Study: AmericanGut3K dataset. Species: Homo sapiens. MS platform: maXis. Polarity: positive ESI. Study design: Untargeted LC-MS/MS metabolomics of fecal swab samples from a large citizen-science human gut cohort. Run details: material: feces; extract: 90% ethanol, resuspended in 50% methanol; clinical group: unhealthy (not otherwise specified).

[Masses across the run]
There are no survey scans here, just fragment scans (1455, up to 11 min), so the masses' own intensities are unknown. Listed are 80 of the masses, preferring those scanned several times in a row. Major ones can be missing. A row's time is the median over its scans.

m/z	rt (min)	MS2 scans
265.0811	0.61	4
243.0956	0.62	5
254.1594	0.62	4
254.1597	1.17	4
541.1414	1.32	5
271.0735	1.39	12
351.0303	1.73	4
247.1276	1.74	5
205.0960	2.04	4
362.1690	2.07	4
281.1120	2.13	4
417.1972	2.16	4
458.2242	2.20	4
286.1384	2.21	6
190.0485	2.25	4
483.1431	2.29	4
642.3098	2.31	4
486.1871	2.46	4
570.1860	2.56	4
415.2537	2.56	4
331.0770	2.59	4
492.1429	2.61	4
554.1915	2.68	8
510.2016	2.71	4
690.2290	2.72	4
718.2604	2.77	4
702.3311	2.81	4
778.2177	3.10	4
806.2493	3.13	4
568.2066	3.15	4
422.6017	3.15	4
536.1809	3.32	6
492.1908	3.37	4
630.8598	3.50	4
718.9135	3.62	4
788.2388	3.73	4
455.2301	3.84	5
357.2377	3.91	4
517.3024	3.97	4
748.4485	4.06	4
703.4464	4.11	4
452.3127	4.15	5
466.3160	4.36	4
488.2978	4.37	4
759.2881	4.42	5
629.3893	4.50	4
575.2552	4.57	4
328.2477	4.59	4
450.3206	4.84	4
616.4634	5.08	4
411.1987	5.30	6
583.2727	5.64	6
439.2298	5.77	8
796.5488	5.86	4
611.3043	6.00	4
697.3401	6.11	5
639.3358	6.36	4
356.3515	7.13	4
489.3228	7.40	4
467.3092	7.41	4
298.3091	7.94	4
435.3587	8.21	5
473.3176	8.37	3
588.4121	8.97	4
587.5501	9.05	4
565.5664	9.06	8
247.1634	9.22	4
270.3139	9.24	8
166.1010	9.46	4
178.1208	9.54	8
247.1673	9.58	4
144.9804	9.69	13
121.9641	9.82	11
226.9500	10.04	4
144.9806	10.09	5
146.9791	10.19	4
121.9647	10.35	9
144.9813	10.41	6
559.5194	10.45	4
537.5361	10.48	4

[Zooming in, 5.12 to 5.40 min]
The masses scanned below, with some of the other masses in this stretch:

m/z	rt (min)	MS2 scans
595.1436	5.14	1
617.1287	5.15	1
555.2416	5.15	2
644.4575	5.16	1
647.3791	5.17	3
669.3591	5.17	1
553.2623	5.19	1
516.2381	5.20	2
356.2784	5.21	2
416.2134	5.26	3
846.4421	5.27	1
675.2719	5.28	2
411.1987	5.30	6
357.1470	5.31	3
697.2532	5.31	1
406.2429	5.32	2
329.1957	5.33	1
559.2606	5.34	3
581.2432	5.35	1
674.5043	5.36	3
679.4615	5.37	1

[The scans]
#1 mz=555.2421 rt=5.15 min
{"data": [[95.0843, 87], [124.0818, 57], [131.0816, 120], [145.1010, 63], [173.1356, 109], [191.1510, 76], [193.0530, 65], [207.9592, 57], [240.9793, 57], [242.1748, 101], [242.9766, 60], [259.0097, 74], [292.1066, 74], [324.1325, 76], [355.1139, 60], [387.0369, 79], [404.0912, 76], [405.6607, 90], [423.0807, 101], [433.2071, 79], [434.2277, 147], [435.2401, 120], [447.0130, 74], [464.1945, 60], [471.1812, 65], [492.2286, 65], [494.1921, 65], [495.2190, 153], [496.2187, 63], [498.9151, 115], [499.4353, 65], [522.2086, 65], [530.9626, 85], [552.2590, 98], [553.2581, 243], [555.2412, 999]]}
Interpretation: Best ion formula, uncertain: C25H40NaO12+. A better scan would help confirm this.

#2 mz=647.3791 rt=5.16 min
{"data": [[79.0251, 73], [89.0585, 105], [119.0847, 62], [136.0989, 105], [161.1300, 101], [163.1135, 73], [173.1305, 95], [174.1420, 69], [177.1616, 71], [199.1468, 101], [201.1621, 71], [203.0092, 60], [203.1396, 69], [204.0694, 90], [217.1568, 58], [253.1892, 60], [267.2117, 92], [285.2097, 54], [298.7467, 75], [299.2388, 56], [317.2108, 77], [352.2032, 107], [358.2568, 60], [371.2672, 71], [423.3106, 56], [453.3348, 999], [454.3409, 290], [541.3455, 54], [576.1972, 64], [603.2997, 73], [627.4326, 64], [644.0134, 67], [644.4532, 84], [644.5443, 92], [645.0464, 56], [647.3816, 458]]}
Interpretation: Composition C36H55O10+; not identified further. Confidence 0.94.
Peak assignments: 647.3816 C36H55O10+ precursor; 453.3348 C30H45O3+ loss of C6H10O7; 423.3106 C25H43O5+; 352.2032 C23H28O3+•; 317.2108 C20H29O3+; 267.2117 C20H27+; 201.1621 C15H21+; 199.1468 C15H19+; 119.0847 C9H11+

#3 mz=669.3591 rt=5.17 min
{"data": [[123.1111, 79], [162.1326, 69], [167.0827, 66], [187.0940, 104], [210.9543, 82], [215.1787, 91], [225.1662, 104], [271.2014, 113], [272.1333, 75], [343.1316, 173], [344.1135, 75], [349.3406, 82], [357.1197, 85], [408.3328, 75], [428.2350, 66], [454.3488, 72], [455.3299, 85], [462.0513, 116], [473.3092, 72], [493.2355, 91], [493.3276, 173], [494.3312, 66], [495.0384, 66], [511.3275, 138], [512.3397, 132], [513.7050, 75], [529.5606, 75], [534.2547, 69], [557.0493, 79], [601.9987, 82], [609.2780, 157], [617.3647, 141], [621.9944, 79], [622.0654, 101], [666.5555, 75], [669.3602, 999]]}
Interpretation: Composition C36H54NaO10+; not identified further. Another ion of the same compound would help confirm this.

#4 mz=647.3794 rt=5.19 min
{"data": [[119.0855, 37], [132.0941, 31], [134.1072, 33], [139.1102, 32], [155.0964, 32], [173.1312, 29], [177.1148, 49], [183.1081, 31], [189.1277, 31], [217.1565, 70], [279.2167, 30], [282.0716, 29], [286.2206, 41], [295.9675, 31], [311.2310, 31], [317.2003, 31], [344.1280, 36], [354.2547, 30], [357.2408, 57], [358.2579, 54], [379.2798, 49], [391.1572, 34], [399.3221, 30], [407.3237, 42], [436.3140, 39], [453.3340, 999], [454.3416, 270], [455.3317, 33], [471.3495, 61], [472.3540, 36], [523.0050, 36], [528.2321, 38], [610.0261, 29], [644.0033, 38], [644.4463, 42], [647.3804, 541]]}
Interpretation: C36H55O10+; most likely C36H54O10 as [M+H]+. No structure assigned. Confidence 0.82.
Peak assignments: 647.3804 C36H55O10+ precursor; 454.3416 C30H46O3+•; 453.3340 C30H45O3+ loss of C6H10O7; 357.2408 C23H33O3+
Chance of each structure for C36H54O10 [M+H]+: CC1(C(=O)O)CCC2(C)CCC3(C)C(=CC(=O)C4C5(C)CCC(OC6OC(C(=O)O)C(O)C(O)C6O)C(C)(C)C5CCC43C)C2C1: 0.14; CC1(C)CCC2(C(=O)O)CCC3(C)C(=CCC4C5(C)CCC(OC6OC(C(=O)O)C(O)C(O)C6O)C(C)(C=O)C5CCC43C)C2C1: 0.03; none of these: 0.83

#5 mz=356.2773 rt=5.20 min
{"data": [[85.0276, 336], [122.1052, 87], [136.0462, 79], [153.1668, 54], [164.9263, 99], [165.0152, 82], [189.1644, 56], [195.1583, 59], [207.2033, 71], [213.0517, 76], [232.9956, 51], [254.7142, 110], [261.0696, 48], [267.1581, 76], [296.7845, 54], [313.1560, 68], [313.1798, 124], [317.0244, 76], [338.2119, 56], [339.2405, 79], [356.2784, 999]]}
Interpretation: Best ion formula, uncertain: C20H38NO4+. A better scan would help confirm this.

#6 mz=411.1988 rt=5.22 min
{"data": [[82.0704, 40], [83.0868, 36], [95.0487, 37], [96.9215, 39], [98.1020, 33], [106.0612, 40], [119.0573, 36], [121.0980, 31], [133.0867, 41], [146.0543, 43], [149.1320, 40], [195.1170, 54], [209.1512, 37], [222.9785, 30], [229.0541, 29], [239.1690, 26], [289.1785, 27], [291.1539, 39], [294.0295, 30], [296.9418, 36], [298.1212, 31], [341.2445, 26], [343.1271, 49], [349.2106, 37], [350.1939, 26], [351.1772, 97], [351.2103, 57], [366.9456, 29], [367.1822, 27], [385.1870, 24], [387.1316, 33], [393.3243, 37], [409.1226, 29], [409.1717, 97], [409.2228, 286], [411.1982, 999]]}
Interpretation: Composition C19H32NaO8+; not identified further. A better scan would help confirm this.

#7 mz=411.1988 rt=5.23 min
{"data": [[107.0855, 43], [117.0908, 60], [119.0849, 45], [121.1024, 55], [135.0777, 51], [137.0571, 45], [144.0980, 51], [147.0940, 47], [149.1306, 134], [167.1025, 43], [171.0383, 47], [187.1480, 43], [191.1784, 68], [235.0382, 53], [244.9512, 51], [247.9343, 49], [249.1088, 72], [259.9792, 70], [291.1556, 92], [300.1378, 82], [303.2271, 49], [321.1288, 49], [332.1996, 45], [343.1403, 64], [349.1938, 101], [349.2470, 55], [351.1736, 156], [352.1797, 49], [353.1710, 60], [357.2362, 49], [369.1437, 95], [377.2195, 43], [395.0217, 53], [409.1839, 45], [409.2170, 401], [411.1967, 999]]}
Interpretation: Best ion formula, uncertain: C19H32NaO8+.

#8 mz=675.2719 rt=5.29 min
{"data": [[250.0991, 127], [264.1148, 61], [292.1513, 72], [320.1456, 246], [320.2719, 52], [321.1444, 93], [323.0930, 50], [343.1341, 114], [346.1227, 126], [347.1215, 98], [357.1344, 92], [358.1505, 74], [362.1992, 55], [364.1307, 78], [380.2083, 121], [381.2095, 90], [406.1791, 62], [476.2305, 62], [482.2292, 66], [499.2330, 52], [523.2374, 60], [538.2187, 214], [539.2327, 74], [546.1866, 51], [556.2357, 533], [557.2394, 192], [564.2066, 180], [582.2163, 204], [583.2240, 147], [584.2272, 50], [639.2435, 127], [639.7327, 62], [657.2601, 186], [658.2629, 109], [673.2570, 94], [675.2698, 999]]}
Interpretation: Best ion formula, uncertain: C37H40FN2O9+. Confidence 0.57.
Peak assignments: 675.2698 C37H40FN2O9+ precursor; 658.2629 C37H39FN2O8+•; 657.2601 C37H38FN2O8+ loss of H2O; 639.2435 C37H37NO9+•; 323.0930 C16H16FO6+
Chance of each structure for C37H39FN2O9 [M+H]+: CC(C)c1c(C(=O)Nc2ccccc2)c(-c2ccccc2)c(-c2ccc(F)cc2)n1CCC(O)CC(O)CC(=O)OC(C)(C(=O)O)C(=O)O (in silico): 0.11; none of these: 0.89

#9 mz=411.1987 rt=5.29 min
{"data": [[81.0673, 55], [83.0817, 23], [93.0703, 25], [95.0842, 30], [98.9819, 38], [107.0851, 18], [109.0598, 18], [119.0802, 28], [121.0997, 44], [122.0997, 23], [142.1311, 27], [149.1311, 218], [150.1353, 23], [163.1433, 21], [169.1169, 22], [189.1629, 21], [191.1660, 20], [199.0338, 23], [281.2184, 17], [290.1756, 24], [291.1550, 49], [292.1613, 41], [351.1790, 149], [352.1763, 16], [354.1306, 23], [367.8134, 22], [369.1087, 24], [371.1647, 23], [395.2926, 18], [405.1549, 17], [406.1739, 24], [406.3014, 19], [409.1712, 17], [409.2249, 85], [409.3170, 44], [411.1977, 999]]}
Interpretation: Best ion formula, uncertain: C19H32NaO8+.

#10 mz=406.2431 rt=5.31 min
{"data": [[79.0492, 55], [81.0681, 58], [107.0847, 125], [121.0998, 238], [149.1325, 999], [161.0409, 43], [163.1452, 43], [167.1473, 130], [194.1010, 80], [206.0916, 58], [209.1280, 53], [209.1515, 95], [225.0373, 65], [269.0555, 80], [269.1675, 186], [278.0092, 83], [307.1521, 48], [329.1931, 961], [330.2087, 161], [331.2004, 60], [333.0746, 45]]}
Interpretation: Best ion formula, uncertain: C19H36NO8+. Confidence 0.79.
Peak assignments: 329.1931 C17H29O6+ loss of C2H7NO2; 307.1521 C17H23O5+; 194.1010 C7H16NO5+; 149.1325 C11H17+; 107.0847 C8H11+

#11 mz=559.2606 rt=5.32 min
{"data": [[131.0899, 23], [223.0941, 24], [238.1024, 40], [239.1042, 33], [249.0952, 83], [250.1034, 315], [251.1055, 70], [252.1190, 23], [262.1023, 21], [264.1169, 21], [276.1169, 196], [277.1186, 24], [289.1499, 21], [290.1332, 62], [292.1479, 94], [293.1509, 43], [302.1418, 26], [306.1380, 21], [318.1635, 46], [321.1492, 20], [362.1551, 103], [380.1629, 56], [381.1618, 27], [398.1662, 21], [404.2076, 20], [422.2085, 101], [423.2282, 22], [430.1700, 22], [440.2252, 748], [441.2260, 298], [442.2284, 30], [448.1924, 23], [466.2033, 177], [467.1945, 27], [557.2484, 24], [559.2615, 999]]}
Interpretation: C33H36FN2O5+; most likely C33H35FN2O5 as [M+H]+. No structure assigned. Confidence 0.97. Class: Pyrroles.
Peak assignments: 559.2615 C33H36FN2O5+ precursor; 318.1635 C22H21FN+; 292.1479 C20H19FN+; 290.1332 C20H17FN+; 276.1169 C19H15FN+; 250.1034 C17H13FN+; 249.0952 C17H12FN+•; 239.1042 C8H16FN2O5+; 238.1024 C16H13FN+

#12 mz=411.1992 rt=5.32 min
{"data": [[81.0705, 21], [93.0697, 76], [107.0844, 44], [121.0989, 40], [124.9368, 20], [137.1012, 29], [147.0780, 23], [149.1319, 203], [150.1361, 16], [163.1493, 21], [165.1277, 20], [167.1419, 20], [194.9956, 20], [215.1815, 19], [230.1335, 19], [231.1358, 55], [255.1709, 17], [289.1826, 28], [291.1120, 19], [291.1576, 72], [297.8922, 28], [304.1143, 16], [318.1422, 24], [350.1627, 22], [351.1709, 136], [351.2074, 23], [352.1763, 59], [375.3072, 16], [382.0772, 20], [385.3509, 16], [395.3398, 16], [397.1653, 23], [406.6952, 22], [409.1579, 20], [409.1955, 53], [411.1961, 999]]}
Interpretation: Best ion formula, uncertain: C19H32NaO8+. Confidence 0.59.
Peak assignments: 411.1961 C19H32NaO8+ precursor; 255.1709 C16H24NaO+ loss of C3H8O7; 231.1358 C13H20NaO2+ loss of C6H12O6; 167.1419 C11H19O+; 165.1277 C11H17O+; 149.1319 C11H17+; 147.0780 C8H12NaO+; 107.0844 C8H11+; 93.0697 C7H9+; 81.0705 C6H9+

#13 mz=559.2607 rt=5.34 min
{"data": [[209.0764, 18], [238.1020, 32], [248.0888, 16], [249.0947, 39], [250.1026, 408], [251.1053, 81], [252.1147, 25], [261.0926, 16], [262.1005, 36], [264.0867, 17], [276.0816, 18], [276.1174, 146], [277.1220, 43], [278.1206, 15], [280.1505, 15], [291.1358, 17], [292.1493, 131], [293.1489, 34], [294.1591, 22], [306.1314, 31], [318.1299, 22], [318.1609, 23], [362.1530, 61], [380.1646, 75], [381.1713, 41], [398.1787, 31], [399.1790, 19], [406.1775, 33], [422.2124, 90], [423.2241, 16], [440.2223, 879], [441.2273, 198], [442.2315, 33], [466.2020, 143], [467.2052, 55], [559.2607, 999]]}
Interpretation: C33H36FN2O5+; most likely C33H35FN2O5 as [M+H]+. No structure assigned. Confidence 0.99. Class: Pyrroles.
Peak assignments: 559.2607 C33H36FN2O5+ precursor; 292.1493 C20H19FN+; 276.1174 C19H15FN+; 262.1005 C18H13FN+; 250.1026 C17H13FN+

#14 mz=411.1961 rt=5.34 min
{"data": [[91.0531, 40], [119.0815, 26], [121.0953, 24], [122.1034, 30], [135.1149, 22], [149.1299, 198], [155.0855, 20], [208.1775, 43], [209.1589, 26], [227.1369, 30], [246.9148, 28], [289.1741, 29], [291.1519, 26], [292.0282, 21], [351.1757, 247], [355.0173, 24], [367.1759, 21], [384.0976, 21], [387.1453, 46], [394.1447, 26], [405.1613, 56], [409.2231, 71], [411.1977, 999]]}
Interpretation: Best ion formula, uncertain: C19H32NaO8+. A better scan would help confirm this. Confidence 0.87.
Peak assignments: 411.1977 C19H32NaO8+ precursor; 351.1757 C17H28NaO6+ loss of C2H4O2; 155.0855 C12H11+; 91.0531 C7H7+

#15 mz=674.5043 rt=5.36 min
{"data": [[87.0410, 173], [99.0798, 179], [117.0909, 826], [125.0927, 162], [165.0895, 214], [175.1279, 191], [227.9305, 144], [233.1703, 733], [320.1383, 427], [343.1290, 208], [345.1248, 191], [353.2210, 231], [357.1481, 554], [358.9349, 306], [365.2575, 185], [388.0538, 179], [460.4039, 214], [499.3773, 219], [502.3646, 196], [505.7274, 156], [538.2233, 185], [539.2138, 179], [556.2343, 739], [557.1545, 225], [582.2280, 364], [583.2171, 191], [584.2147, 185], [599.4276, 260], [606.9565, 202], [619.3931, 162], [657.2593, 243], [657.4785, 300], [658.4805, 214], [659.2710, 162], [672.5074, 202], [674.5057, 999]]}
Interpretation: Composition C33H72NO12+; not identified further. A better scan would help confirm this. Some main peaks are unassigned, so the spectrum may be mixed.

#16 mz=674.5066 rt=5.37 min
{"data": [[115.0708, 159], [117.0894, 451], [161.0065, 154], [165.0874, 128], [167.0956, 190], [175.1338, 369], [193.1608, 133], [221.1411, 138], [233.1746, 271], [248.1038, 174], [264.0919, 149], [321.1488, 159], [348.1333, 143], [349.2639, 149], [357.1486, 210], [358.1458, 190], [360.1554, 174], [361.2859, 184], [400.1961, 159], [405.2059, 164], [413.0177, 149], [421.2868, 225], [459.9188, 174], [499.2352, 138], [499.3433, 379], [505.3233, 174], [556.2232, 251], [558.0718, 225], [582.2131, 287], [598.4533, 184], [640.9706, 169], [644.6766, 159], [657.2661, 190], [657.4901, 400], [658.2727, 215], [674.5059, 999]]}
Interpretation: Best ion formula, uncertain: C33H72NO12+. A better scan would help confirm this.

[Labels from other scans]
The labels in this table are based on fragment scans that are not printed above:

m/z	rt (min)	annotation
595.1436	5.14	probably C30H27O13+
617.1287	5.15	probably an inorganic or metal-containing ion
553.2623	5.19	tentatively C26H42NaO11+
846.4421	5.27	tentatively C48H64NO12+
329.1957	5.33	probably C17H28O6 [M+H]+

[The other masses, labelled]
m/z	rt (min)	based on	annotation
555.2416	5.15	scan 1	tentatively C25H40NaO12+
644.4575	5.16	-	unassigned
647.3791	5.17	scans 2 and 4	probably C36H54O10 [M+H]+
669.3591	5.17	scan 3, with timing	probably [M+Na]+ of the molecule that gives 647.3791 (C36H54O10)
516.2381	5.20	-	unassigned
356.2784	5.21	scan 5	tentatively C20H38NO4+
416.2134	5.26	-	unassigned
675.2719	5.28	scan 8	tentatively C37H40FN2O9+
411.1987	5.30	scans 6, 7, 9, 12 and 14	probably C19H32NaO8+
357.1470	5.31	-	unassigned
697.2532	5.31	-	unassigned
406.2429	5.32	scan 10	tentatively C19H36NO8+
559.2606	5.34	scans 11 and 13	probably C33H35FN2O5 [M+H]+
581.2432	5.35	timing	probably [M+Na]+ of the molecule that gives 559.2606 (C33H35FN2O5)
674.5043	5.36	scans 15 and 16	probably C33H72NO12+ (the spectrum may be mixed)
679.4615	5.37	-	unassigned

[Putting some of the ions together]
- At 5.17 min, 2 masses probably come from one molecule, C36H54O10: 647.3791 [M+H]+ and 669.3591 [M+Na]+.
- At 5.34 min, 2 masses probably come from one molecule, C33H35FN2O5: 559.2606 [M+H]+ and 581.2432 [M+Na]+.